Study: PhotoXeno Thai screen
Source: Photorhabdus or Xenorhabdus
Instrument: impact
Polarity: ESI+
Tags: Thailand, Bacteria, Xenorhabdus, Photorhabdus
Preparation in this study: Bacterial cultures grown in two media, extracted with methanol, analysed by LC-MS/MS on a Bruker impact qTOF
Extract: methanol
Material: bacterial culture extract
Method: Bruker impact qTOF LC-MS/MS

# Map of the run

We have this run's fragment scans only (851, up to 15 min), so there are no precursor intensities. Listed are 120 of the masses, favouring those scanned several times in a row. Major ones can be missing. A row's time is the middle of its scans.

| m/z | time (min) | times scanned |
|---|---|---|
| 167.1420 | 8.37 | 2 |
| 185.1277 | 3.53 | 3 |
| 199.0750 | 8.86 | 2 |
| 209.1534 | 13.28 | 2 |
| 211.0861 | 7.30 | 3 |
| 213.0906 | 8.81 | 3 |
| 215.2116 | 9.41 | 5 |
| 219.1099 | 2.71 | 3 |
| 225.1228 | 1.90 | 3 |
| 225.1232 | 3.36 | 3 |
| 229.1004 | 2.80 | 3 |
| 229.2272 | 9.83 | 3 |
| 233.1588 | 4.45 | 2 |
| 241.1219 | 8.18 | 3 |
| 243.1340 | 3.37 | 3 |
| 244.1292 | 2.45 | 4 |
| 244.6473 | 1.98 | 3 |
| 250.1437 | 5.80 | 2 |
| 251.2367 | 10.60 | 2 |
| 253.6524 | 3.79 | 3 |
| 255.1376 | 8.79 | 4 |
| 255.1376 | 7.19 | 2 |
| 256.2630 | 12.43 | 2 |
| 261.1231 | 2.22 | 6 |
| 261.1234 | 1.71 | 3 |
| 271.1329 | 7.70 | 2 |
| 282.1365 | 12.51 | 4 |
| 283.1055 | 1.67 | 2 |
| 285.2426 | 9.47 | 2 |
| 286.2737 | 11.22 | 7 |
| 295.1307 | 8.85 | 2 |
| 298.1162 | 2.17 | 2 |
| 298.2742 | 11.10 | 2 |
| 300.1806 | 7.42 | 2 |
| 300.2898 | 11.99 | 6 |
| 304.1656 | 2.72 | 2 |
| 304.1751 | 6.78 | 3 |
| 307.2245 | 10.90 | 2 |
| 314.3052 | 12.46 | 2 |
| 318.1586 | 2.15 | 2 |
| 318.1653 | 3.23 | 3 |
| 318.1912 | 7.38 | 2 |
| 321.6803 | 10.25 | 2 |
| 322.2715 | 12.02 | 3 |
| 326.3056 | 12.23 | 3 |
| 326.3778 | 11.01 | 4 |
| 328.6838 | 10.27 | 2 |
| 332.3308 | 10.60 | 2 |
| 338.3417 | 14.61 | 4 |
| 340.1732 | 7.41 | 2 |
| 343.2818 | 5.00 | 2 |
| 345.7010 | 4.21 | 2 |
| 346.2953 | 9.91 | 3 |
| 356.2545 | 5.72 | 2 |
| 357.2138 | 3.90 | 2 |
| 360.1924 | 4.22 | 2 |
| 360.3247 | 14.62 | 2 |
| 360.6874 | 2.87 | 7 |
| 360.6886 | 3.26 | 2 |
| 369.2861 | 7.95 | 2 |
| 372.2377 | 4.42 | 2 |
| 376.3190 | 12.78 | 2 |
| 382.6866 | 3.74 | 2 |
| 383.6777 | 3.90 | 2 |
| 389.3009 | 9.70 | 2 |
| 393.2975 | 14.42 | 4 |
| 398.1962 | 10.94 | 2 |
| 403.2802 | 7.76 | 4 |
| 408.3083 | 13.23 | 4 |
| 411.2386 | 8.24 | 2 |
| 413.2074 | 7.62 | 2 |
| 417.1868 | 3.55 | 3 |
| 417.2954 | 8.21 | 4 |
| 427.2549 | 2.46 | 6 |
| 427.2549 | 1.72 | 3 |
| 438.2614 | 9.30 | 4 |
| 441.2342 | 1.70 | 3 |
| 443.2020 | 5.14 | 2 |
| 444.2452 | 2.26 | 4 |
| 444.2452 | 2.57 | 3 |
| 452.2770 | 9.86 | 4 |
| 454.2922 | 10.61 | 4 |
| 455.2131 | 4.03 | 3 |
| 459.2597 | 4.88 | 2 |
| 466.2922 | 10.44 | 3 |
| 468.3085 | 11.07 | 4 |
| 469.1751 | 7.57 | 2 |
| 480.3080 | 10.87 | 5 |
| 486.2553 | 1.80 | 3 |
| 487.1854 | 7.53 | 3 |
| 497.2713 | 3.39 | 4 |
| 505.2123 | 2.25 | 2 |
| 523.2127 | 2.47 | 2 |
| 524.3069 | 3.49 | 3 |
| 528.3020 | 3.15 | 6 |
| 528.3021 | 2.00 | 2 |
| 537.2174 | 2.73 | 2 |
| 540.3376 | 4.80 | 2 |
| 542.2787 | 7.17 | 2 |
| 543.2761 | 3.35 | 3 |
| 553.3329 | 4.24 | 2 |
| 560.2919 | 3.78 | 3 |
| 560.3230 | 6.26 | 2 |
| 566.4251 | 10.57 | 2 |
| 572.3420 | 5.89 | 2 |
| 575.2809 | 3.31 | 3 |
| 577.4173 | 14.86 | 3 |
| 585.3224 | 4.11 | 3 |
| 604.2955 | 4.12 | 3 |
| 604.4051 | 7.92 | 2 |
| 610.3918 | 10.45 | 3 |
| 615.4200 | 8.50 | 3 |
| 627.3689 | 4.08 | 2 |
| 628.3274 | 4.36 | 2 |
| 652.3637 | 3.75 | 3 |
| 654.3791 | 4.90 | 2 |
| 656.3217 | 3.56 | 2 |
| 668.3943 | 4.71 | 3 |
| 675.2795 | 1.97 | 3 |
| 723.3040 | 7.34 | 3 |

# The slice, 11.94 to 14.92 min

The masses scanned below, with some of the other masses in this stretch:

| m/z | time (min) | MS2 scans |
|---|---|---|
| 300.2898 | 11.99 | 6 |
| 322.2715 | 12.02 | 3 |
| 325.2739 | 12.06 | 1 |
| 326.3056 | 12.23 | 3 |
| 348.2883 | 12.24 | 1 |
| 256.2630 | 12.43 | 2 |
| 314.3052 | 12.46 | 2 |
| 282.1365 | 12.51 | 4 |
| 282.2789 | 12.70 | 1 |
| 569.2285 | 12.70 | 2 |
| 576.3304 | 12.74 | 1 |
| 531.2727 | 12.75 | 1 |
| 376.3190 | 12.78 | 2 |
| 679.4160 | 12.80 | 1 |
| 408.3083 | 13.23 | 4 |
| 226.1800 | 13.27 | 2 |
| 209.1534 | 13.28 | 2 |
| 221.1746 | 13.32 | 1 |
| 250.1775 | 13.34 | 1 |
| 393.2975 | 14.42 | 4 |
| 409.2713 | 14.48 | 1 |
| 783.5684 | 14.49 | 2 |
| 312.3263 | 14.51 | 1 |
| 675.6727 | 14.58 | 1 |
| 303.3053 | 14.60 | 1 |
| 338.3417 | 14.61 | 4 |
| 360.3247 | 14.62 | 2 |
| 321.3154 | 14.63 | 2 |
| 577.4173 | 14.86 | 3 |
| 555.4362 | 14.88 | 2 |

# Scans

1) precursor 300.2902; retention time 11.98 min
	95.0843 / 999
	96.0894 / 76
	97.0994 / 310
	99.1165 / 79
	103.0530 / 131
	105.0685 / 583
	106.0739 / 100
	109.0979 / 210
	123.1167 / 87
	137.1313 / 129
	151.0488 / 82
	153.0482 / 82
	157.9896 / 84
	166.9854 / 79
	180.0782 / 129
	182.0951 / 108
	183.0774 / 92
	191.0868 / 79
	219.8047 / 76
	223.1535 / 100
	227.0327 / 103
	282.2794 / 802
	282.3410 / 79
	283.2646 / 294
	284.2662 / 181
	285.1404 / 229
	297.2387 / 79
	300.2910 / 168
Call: The ion is C18H38NO2+.
Peak assignments: m/z 95.0843 C7H11+; m/z 97.0994 C7H13+; m/z 99.1165 C7H15+; m/z 105.0685 C8H9+; m/z 123.1167 C9H15+; m/z 137.1313 C10H17+; m/z 282.2794 C18H36NO+ loss of H2O; m/z 300.2910 C18H38NO2+ precursor

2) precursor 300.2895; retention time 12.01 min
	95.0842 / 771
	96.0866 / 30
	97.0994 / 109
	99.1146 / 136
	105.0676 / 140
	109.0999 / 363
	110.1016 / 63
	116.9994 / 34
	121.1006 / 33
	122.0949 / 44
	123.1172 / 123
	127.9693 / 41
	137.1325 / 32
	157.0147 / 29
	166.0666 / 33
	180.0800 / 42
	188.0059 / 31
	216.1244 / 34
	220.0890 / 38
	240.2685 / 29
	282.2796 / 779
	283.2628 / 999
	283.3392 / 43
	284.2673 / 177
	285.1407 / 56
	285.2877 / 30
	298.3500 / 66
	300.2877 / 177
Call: Likely Palmitoylethanolamide, CCCCCCCCCCCCCCCC(=O)NCCO or a close isomer (C18H37NO2, [M+H]+). Likely class: Organonitrogen compounds.
Peak assignments: m/z 95.0842 C7H11+; m/z 97.0994 C7H13+; m/z 99.1146 C7H15+; m/z 105.0676 C8H9+; m/z 109.0999 C8H13+; m/z 122.0949 C8H12N+; m/z 123.1172 C9H15+; m/z 282.2796 C18H36NO+ loss of H2O; m/z 283.2628 C18H35O2+ loss of NH3; m/z 300.2877 C18H38NO2+ precursor

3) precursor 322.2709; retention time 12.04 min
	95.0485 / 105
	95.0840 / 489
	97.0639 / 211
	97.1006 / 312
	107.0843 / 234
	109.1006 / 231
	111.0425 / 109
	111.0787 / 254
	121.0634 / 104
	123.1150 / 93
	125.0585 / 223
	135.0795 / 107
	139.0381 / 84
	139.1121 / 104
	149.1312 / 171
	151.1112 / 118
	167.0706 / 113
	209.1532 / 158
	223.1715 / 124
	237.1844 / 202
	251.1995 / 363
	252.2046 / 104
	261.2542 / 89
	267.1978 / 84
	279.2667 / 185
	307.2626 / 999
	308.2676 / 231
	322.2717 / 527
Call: Comes out with scan 2, and together they fit one molecule, C18H37NO2, as [M+H]+ there and [M+Na]+ here. That would make the ion C18H37NNaO2+.

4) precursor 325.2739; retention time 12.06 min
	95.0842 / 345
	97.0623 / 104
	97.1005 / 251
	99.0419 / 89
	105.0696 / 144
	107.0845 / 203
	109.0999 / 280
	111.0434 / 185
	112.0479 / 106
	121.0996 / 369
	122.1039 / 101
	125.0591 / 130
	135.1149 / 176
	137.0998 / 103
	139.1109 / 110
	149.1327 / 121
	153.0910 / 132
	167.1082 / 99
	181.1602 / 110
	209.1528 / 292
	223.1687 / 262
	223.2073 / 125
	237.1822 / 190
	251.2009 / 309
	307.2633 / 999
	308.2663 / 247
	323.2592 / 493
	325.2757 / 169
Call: Ion formula probably C20H37O3+.
Peak assignments: m/z 95.0842 C7H11+; m/z 97.0623 C6H9O+; m/z 97.1005 C7H13+; m/z 99.0419 C5H7O2+; m/z 105.0696 C8H9+; m/z 107.0845 C8H11+; m/z 109.0999 C8H13+; m/z 111.0434 C6H7O2+; m/z 121.0996 C9H13+; m/z 125.0591 C7H9O2+; m/z 135.1149 C10H15+; m/z 139.1109 C9H15O+; m/z 149.1327 C11H17+; m/z 153.0910 C9H13O2+; m/z 209.1528 C13H21O2+; m/z 223.1687 C14H23O2+; m/z 237.1822 C15H25O2+ loss of C5H12O; m/z 251.2009 C16H27O2+ loss of C4H10O; m/z 307.2633 C20H35O2+ loss of H2O

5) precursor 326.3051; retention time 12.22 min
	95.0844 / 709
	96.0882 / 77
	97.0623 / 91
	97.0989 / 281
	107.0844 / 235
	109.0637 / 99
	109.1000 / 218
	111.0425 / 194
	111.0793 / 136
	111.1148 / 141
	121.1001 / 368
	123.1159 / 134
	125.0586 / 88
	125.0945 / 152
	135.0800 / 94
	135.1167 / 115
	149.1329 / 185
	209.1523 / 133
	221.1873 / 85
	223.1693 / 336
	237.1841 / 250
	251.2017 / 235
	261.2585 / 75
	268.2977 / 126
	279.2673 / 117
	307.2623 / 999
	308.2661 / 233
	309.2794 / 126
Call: The ion is C20H40NO2+.
Peak assignments: m/z 95.0844 C7H11+; m/z 97.0623 C6H9O+; m/z 97.0989 C7H13+; m/z 107.0844 C8H11+; m/z 109.0637 C7H9O+; m/z 109.1000 C8H13+; m/z 111.0425 C6H7O2+; m/z 111.0793 C7H11O+; m/z 111.1148 C8H15+; m/z 121.1001 C9H13+; m/z 123.1159 C9H15+; m/z 125.0586 C7H9O2+; m/z 125.0945 C8H13O+; m/z 135.0800 C9H11O+; m/z 135.1167 C10H15+; m/z 149.1329 C11H17+; m/z 261.2585 C19H33+; m/z 268.2977 C18H38N+ loss of C2H2O2; m/z 279.2673 C19H35O+ loss of CH5NO; m/z 309.2794 C20H37O2+ loss of NH3

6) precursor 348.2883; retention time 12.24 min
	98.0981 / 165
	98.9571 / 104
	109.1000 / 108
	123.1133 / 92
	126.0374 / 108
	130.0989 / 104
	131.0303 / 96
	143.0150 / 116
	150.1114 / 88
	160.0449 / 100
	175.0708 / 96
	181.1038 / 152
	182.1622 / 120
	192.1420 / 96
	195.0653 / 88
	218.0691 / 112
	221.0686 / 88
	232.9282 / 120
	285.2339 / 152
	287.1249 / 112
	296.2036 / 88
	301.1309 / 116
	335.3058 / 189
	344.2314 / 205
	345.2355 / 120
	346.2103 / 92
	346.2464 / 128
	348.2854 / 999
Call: The ion is C20H39NNaO2+. Another ion of the same compound would help confirm this.

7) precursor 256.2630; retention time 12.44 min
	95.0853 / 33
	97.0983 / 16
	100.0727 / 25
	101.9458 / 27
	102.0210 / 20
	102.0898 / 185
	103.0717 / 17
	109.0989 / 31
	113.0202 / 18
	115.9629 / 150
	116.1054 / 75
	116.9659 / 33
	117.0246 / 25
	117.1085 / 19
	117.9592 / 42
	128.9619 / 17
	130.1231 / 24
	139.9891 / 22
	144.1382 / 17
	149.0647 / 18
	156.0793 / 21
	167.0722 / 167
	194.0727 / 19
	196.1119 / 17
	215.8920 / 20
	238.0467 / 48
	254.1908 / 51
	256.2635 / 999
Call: Ion formula probably C16H34NO+. This scan alone may not settle the call.

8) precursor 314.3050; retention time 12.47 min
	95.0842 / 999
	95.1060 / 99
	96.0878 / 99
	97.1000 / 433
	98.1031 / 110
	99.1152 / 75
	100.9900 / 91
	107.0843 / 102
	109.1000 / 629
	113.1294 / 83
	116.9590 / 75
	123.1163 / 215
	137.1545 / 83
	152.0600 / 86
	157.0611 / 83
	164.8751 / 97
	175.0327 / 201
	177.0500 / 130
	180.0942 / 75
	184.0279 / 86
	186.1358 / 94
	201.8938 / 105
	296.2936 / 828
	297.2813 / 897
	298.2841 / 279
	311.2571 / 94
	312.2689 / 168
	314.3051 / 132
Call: C19H40NO2+; most likely C19H39NO2 as [M+H]+. No structure assigned.
Peak assignments: m/z 95.0842 C7H11+; m/z 97.1000 C7H13+; m/z 99.1152 C7H15+; m/z 107.0843 C8H11+; m/z 109.1000 C8H13+; m/z 123.1163 C9H15+; m/z 296.2936 C19H38NO+ loss of H2O; m/z 314.3051 C19H40NO2+ precursor

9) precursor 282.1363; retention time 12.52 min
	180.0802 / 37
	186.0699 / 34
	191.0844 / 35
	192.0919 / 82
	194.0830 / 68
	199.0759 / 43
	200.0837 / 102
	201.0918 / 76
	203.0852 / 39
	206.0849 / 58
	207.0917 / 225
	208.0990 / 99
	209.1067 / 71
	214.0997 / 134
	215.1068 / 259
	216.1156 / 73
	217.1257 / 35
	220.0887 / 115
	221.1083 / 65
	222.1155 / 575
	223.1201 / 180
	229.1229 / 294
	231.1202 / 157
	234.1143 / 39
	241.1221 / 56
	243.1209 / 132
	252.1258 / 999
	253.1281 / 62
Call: Precursor loses CH2O to 252.1258, C2H4O2 to 222.1155.

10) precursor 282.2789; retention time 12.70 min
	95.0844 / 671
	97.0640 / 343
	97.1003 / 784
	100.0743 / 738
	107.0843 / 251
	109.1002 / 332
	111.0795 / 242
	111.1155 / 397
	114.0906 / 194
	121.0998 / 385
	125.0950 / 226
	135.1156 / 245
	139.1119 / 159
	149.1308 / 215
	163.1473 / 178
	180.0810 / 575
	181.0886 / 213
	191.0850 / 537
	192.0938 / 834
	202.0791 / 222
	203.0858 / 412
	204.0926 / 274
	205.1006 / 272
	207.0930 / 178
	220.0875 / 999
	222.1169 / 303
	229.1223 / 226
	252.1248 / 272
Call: Ion formula probably C18H36NO+. Some main peaks are unassigned, so the spectrum may be mixed.

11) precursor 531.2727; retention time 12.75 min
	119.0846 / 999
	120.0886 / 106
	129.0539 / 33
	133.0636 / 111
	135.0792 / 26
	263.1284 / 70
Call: Tentative formulas, best first: C24H44NaO11+ 0.27.

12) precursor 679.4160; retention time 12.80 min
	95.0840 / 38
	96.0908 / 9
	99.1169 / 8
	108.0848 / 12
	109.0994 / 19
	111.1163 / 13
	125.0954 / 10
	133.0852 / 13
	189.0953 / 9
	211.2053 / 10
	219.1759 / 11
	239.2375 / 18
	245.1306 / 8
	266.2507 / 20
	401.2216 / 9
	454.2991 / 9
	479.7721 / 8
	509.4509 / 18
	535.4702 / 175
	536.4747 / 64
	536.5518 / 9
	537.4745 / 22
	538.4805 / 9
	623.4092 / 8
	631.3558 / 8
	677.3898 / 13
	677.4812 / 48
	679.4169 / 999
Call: Ion formula probably C39H60NaO8+. This scan alone may not settle the call.

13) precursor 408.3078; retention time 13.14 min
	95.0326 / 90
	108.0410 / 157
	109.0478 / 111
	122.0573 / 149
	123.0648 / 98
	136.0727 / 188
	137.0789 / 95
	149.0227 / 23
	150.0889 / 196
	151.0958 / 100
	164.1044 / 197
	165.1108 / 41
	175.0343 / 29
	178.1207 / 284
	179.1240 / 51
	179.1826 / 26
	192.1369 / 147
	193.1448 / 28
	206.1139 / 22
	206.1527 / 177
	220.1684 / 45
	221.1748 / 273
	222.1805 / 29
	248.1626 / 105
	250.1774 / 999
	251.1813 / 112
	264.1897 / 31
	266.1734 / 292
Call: Tentative formulas, best first: C24H42NO4+ 0.73. Assuming C24H42NO4+: peaks explained: 266.1734 C15H24NO3+, 250.1774 C15H24NO2+, 248.1626 C15H22NO2+, 221.1748 C11H25O4+, 220.1684 C14H22NO+, 206.1527 C13H20NO+, 192.1369 C12H18NO+, 178.1207 C11H16NO+, 165.1108 C7H17O4+, 164.1044 C10H14NO+, 151.0958 C6H15O4+, 150.0889 C9H12NO+, 137.0789 C5H13O4+, 123.0648 C4H11O4+, 109.0478 C3H9O4+, 95.0326 C2H7O4+.

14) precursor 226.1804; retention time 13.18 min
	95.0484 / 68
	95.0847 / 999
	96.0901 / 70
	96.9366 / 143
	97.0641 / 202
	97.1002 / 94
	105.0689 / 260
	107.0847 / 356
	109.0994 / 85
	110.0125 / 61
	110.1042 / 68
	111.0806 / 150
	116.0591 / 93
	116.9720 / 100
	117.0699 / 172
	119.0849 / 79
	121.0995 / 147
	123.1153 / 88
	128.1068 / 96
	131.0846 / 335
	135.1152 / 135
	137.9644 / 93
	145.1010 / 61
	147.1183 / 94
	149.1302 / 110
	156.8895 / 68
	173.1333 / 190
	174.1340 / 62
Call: The ion is C13H24NO2+.
Peak assignments: m/z 95.0484 C6H7O+; m/z 95.0847 C7H11+; m/z 97.0641 C6H9O+; m/z 97.1002 C7H13+; m/z 105.0689 C8H9+; m/z 107.0847 C8H11+; m/z 109.0994 C8H13+; m/z 111.0806 C7H11O+; m/z 117.0699 C9H9+; m/z 119.0849 C9H11+; m/z 121.0995 C9H13+; m/z 123.1153 C9H15+; m/z 128.1068 C7H14NO+ loss of C6H10O; m/z 131.0846 C10H11+; m/z 135.1152 C10H15+ loss of C3H9NO2; m/z 145.1010 C11H13+; m/z 149.1302 C11H17+ loss of C2H7NO2

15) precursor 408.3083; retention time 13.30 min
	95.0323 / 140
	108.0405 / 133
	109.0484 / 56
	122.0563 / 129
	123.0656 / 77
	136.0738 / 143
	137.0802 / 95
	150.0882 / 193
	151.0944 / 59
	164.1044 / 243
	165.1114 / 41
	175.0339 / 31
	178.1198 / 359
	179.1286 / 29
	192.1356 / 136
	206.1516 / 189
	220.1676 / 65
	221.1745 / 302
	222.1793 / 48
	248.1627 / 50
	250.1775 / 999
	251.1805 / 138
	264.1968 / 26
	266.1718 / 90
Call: Formula only (level 4): C24H41NO4, [M+H]+.
Peak assignments: m/z 95.0323 C2H7O4+; m/z 109.0484 C3H9O4+; m/z 123.0656 C4H11O4+; m/z 136.0738 C8H10NO+; m/z 137.0802 C5H13O4+; m/z 164.1044 C10H14NO+; m/z 165.1114 C7H17O4+; m/z 178.1198 C11H16NO+; m/z 192.1356 C12H18NO+; m/z 206.1516 C13H20NO+; m/z 220.1676 C14H22NO+; m/z 221.1745 C11H25O4+; m/z 248.1627 C15H22NO2+; m/z 250.1775 C15H24NO2+; m/z 266.1718 C15H24NO3+

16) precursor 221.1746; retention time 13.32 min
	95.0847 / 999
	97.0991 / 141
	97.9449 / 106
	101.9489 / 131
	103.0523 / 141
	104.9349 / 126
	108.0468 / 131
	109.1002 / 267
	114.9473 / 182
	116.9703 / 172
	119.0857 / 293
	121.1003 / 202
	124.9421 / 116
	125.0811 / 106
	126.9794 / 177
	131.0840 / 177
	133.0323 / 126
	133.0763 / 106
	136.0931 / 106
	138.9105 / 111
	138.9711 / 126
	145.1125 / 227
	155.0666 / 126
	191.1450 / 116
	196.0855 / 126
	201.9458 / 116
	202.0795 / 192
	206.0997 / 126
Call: Not annotated.

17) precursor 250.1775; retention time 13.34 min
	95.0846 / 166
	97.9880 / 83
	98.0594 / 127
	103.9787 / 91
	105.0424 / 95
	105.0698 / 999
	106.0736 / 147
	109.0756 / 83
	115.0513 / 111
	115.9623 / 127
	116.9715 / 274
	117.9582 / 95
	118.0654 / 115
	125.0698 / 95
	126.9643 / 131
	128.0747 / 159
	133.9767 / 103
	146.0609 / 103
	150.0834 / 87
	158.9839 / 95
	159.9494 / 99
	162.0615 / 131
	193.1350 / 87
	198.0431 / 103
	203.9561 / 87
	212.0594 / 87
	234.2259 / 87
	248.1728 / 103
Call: Ion formula probably C15H24NO2+.

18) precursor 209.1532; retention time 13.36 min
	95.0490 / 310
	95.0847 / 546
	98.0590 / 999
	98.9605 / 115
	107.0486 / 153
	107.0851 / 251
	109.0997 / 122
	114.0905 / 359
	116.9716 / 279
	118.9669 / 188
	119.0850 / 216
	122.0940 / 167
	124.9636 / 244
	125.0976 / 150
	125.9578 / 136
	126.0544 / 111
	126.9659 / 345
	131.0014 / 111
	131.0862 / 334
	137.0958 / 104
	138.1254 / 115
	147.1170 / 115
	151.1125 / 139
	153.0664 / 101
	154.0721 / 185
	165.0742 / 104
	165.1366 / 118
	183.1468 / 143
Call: Ion formula probably C13H21O2+. This scan alone may not settle the call. Some main peaks are unassigned, so the spectrum may be mixed.

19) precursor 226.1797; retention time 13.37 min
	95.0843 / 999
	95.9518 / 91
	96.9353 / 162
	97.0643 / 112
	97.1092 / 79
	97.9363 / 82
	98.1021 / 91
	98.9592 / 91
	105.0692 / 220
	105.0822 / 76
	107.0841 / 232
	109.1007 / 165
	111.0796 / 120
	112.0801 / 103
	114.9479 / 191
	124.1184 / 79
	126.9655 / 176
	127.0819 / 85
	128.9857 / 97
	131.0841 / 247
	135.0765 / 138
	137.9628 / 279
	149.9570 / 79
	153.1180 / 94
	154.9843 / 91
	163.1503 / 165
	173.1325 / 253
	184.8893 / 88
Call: Ion formula probably C13H24NO2+.
Peak assignments: m/z 95.0843 C7H11+; m/z 97.0643 C6H9O+; m/z 105.0692 C8H9+; m/z 107.0841 C8H11+; m/z 109.1007 C8H13+; m/z 111.0796 C7H11O+; m/z 131.0841 C10H11+; m/z 173.1325 C13H17+ loss of 2 H2O + NH3

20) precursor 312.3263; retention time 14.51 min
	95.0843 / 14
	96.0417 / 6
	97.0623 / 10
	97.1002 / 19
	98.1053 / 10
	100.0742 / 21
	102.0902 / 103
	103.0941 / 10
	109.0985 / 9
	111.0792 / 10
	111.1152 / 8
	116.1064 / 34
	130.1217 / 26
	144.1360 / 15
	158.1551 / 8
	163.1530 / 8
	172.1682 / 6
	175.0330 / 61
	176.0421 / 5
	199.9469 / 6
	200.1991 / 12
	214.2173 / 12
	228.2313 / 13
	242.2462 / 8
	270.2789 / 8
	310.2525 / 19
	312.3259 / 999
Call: C20H42NO+; most likely C20H41NO as [M+H]+. No structure assigned. Likely class: Fatty Acyls.
Peak assignments: m/z 95.0843 C7H11+; m/z 97.0623 C6H9O+; m/z 97.1002 C7H13+; m/z 100.0742 C5H10NO+; m/z 102.0902 C5H12NO+; m/z 109.0985 C8H13+; m/z 111.0792 C7H11O+; m/z 111.1152 C8H15+; m/z 116.1064 C6H14NO+; m/z 130.1217 C7H16NO+; m/z 144.1360 C8H18NO+; m/z 172.1682 C10H22NO+; m/z 200.1991 C12H26NO+; m/z 214.2173 C13H28NO+ loss of C7H14; m/z 228.2313 C14H30NO+ loss of C6H12; m/z 242.2462 C15H32NO+ loss of C5H10; m/z 270.2789 C17H36NO+ loss of C3H6; m/z 312.3259 C20H42NO+ precursor

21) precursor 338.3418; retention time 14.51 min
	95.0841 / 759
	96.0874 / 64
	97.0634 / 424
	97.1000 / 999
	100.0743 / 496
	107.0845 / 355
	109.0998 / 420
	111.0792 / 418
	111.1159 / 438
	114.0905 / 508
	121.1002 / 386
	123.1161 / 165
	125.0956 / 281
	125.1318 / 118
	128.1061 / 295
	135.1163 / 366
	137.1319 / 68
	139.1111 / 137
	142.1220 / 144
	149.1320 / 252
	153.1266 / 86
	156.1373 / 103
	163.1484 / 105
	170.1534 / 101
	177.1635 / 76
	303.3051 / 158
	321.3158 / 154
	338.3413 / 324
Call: The ion is C22H44NO+.
Peak assignments: m/z 95.0841 C7H11+; m/z 97.0634 C6H9O+; m/z 97.1000 C7H13+; m/z 100.0743 C5H10NO+; m/z 107.0845 C8H11+; m/z 109.0998 C8H13+; m/z 111.0792 C7H11O+; m/z 111.1159 C8H15+; m/z 114.0905 C6H12NO+; m/z 121.1002 C9H13+; m/z 123.1161 C9H15+; m/z 125.0956 C8H13O+; m/z 125.1318 C9H17+; m/z 128.1061 C7H14NO+; m/z 135.1163 C10H15+; m/z 137.1319 C10H17+; m/z 139.1111 C9H15O+; m/z 142.1220 C8H16NO+; m/z 149.1320 C11H17+; m/z 153.1266 C10H17O+; m/z 156.1373 C9H18NO+; m/z 163.1484 C12H19+; m/z 170.1534 C10H20NO+; m/z 177.1635 C13H21+; m/z 303.3051 C22H39+ loss of H2O + NH3; m/z 321.3158 C22H41O+ loss of NH3; m/z 338.3413 C22H44NO+ precursor

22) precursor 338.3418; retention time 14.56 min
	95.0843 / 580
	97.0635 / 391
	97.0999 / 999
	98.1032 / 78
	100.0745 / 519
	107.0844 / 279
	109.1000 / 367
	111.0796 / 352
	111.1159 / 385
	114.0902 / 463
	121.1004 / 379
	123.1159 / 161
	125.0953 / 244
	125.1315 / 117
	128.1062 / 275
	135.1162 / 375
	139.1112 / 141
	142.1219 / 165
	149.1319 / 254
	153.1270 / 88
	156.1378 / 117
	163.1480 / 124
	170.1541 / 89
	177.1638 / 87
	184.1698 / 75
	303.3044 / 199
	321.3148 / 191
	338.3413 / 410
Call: The ion is C22H44NO+.
Peak assignments: m/z 95.0843 C7H11+; m/z 97.0635 C6H9O+; m/z 97.0999 C7H13+; m/z 100.0745 C5H10NO+; m/z 107.0844 C8H11+; m/z 109.1000 C8H13+; m/z 111.0796 C7H11O+; m/z 111.1159 C8H15+; m/z 114.0902 C6H12NO+; m/z 121.1004 C9H13+; m/z 123.1159 C9H15+; m/z 125.0953 C8H13O+; m/z 125.1315 C9H17+; m/z 128.1062 C7H14NO+; m/z 135.1162 C10H15+; m/z 139.1112 C9H15O+; m/z 142.1219 C8H16NO+; m/z 149.1319 C11H17+; m/z 153.1270 C10H17O+; m/z 156.1378 C9H18NO+; m/z 163.1480 C12H19+; m/z 170.1541 C10H20NO+; m/z 177.1638 C13H21+; m/z 184.1698 C11H22NO+; m/z 303.3044 C22H39+ loss of H2O + NH3; m/z 321.3148 C22H41O+ loss of NH3; m/z 338.3413 C22H44NO+ precursor

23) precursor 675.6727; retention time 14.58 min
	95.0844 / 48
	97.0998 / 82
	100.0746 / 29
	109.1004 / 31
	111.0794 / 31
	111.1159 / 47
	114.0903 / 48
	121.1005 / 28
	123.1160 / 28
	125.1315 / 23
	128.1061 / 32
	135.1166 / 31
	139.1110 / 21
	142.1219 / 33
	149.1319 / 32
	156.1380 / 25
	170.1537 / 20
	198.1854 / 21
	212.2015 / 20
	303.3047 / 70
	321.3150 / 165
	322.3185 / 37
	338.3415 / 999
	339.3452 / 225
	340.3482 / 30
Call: The ion is C44H87N2O2+.
Peak assignments: m/z 95.0844 C7H11+; m/z 97.0998 C7H13+; m/z 111.1159 C8H15+; m/z 114.0903 C6H12NO+; m/z 303.3047 C22H39+; m/z 321.3150 C22H41O+; m/z 338.3415 C22H44NO+

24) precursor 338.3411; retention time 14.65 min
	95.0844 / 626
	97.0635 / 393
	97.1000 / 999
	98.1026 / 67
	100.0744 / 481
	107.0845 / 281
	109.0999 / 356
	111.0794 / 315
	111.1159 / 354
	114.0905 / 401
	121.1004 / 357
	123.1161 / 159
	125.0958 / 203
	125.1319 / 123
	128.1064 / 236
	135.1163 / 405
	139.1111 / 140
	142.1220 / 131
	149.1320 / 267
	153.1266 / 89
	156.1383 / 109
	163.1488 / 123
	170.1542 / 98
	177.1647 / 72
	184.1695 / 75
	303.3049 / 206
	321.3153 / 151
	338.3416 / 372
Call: Tentative: FA 22:1 amide (C22H43NO, [M+H]+). Double-bond position and branching are not determined.
Peak assignments: m/z 95.0844 C7H11+; m/z 97.1000 C7H13+; m/z 100.0744 C5H10NO+; m/z 107.0845 C8H11+; m/z 109.0999 C8H13+; m/z 111.1159 C8H15+; m/z 114.0905 C6H12NO+; m/z 121.1004 C9H13+; m/z 123.1161 C9H15+; m/z 125.0958 C8H13O+; m/z 128.1064 C7H14NO+; m/z 135.1163 C10H15+; m/z 139.1111 C9H15O+; m/z 142.1220 C8H16NO+; m/z 149.1320 C11H17+; m/z 153.1266 C10H17O+; m/z 156.1383 C9H18NO+; m/z 163.1488 C12H19+; m/z 170.1542 C10H20NO+; m/z 184.1695 C11H22NO+; m/z 303.3049 C22H39+ loss of H2O + NH3; m/z 321.3153 C22H41O+ loss of NH3; m/z 338.3416 C22H44NO+ precursor

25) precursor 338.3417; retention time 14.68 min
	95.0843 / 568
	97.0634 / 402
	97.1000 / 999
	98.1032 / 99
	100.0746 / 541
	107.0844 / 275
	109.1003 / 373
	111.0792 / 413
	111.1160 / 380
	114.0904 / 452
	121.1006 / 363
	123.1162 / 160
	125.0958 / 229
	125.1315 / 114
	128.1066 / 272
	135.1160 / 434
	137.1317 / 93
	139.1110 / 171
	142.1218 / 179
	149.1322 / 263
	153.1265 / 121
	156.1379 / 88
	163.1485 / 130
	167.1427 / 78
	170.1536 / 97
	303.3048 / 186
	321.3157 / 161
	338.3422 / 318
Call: [M+H]+ of C22H43NO. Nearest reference: FA 22:1 amide; the fit is partial.
Peak assignments: m/z 95.0843 C7H11+; m/z 97.1000 C7H13+; m/z 100.0746 C5H10NO+; m/z 107.0844 C8H11+; m/z 109.1003 C8H13+; m/z 111.1160 C8H15+; m/z 114.0904 C6H12NO+; m/z 121.1006 C9H13+; m/z 123.1162 C9H15+; m/z 125.0958 C8H13O+; m/z 128.1066 C7H14NO+; m/z 135.1160 C10H15+; m/z 137.1317 C10H17+; m/z 139.1110 C9H15O+; m/z 142.1218 C8H16NO+; m/z 149.1322 C11H17+; m/z 153.1265 C10H17O+; m/z 156.1379 C9H18NO+; m/z 163.1485 C12H19+; m/z 167.1427 C11H19O+; m/z 170.1536 C10H20NO+; m/z 303.3048 C22H39+ loss of H2O + NH3; m/z 321.3157 C22H41O+ loss of NH3; m/z 338.3422 C22H44NO+ precursor

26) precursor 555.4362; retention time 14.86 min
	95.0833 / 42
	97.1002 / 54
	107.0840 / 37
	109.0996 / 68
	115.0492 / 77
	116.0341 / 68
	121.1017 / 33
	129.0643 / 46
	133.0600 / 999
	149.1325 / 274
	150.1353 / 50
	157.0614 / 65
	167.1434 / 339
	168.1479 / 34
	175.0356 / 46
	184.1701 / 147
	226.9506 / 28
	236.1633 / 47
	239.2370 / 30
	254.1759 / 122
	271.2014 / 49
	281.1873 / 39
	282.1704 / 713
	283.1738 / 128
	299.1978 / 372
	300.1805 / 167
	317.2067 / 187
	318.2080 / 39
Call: C31H59N2O6+; most likely C31H58N2O6 as [M+H]+. No structure assigned.
Structure candidates for C31H58N2O6 [M+H]+, most likely first: CCCCCCCCCCCCCCCC(=O)OC(CCCCCCCC)CC(=O)NC(CC(N)=O)C(=O)O (in silico) (0.15); something else (0.85)
Peak assignments: m/z 95.0833 C7H11+; m/z 97.1002 C7H13+; m/z 109.0996 C8H13+; m/z 115.0492 C4H7N2O2+; m/z 116.0341 C4H6NO3+; m/z 129.0643 C5H9N2O2+; m/z 133.0600 C4H9N2O3+; m/z 149.1325 C11H17+; m/z 157.0614 C6H9N2O3+; m/z 167.1434 C11H19O+; m/z 175.0356 C5H7N2O5+; m/z 184.1701 C11H22NO+; m/z 236.1633 C14H22NO2+; m/z 300.1805 C15H26NO5+; m/z 317.2067 C15H29N2O5+

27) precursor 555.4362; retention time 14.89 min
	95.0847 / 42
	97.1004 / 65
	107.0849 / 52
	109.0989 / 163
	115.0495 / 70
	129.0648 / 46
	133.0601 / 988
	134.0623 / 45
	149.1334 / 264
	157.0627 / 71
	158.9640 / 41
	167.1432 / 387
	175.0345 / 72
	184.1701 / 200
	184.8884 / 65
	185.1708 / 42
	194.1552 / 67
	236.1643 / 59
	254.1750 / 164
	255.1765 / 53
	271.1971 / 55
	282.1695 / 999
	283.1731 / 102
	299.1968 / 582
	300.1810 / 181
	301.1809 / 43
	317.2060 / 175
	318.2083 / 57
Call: C31H59N2O6+; most likely C31H58N2O6 as [M+H]+. No structure assigned. Likely class: Carboxylic acids and derivatives.
Structure candidates for C31H58N2O6 [M+H]+, most likely first: CCCCCCCCCCCCCCCC(=O)OC(CCCCCCCC)CC(=O)NC(CC(N)=O)C(=O)O (in silico) (0.15); something else (0.85)
Peak assignments: m/z 95.0847 C7H11+; m/z 97.1004 C7H13+; m/z 107.0849 C8H11+; m/z 109.0989 C8H13+; m/z 115.0495 C4H7N2O2+; m/z 129.0648 C5H9N2O2+; m/z 133.0601 C4H9N2O3+; m/z 157.0627 C11H9O+; m/z 167.1432 C11H19O+; m/z 175.0345 C5H7N2O5+; m/z 184.1701 C11H22NO+; m/z 236.1643 C14H22NO2+; m/z 254.1750 C14H24NO3+; m/z 271.1971 C14H27N2O3+; m/z 282.1695 C15H24NO4+; m/z 317.2060 C15H29N2O5+

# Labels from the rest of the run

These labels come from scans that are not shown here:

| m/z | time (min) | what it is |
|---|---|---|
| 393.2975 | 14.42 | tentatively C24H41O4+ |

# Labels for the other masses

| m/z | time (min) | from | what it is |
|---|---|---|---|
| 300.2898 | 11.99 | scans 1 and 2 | likely Palmitoylethanolamide or an isomer, C18H37NO2 [M+H]+ |
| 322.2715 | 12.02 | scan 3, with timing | probably [M+Na]+ of the molecule that gives 300.2898 (likely Palmitoylethanolamide or an isomer) |
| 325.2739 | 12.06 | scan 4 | tentatively C20H37O3+ |
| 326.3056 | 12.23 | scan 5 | C20H40NO2+ |
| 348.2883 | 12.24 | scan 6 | probably C20H39NNaO2+ |
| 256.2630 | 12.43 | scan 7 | tentatively C16H34NO+ |
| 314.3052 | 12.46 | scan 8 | probably C19H39NO2 [M+H]+ |
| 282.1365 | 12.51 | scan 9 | no label |
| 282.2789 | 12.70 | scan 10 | tentatively C18H36NO+ (the spectrum may be mixed) |
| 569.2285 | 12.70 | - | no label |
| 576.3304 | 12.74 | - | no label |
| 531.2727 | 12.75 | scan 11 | no label |
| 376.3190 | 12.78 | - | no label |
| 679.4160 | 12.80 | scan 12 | tentatively C39H60NaO8+ |
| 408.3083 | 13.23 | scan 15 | probably C24H41NO4 [M+H]+ |
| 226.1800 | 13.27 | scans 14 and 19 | C13H24NO2+ |
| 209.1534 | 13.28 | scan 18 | tentatively C13H21O2+ (the spectrum may be mixed) |
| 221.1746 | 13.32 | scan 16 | no label |
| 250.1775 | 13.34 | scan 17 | tentatively C15H24NO2+ |
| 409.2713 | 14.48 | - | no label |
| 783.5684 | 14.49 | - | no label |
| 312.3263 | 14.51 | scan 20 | probably C20H41NO [M+H]+ |
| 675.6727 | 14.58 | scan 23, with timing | probably [2M+H]+ of the molecule that gives 338.3417 (tentatively FA 22:1 amide or an isomer), usually a lab contaminant |
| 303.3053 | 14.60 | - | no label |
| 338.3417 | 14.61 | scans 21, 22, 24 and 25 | tentatively FA 22:1 amide or an isomer, C22H43NO [M+H]+, usually a lab contaminant |
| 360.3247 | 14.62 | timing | probably [M+Na]+ of the molecule that gives 338.3417 (tentatively FA 22:1 amide or an isomer), usually a lab contaminant |
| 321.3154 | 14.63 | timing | probably [M+H-NH3]+ of the molecule that gives 338.3417 (tentatively FA 22:1 amide or an isomer), usually a lab contaminant |
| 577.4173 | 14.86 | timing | probably [M+Na]+ of the molecule that gives 555.4362 (C31H58N2O6) |
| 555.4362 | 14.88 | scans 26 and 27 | probably C31H58N2O6 [M+H]+ |

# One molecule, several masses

- At 11.99 min, 2 masses probably come from one molecule, likely Palmitoylethanolamide or an isomer (C18H37NO2): 300.2898 [M+H]+ and 322.2715 [M+Na]+.
- At 14.61 min, 4 masses probably come from one molecule, tentatively FA 22:1 amide or an isomer (C22H43NO), usually a lab contaminant: 338.3417 [M+H]+, 360.3247 [M+Na]+, 675.6727 [2M+H]+ and 321.3154 [M+H-NH3]+.
- At 14.88 min, 2 masses probably come from one molecule, C31H58N2O6: 555.4362 [M+H]+ and 577.4173 [M+Na]+.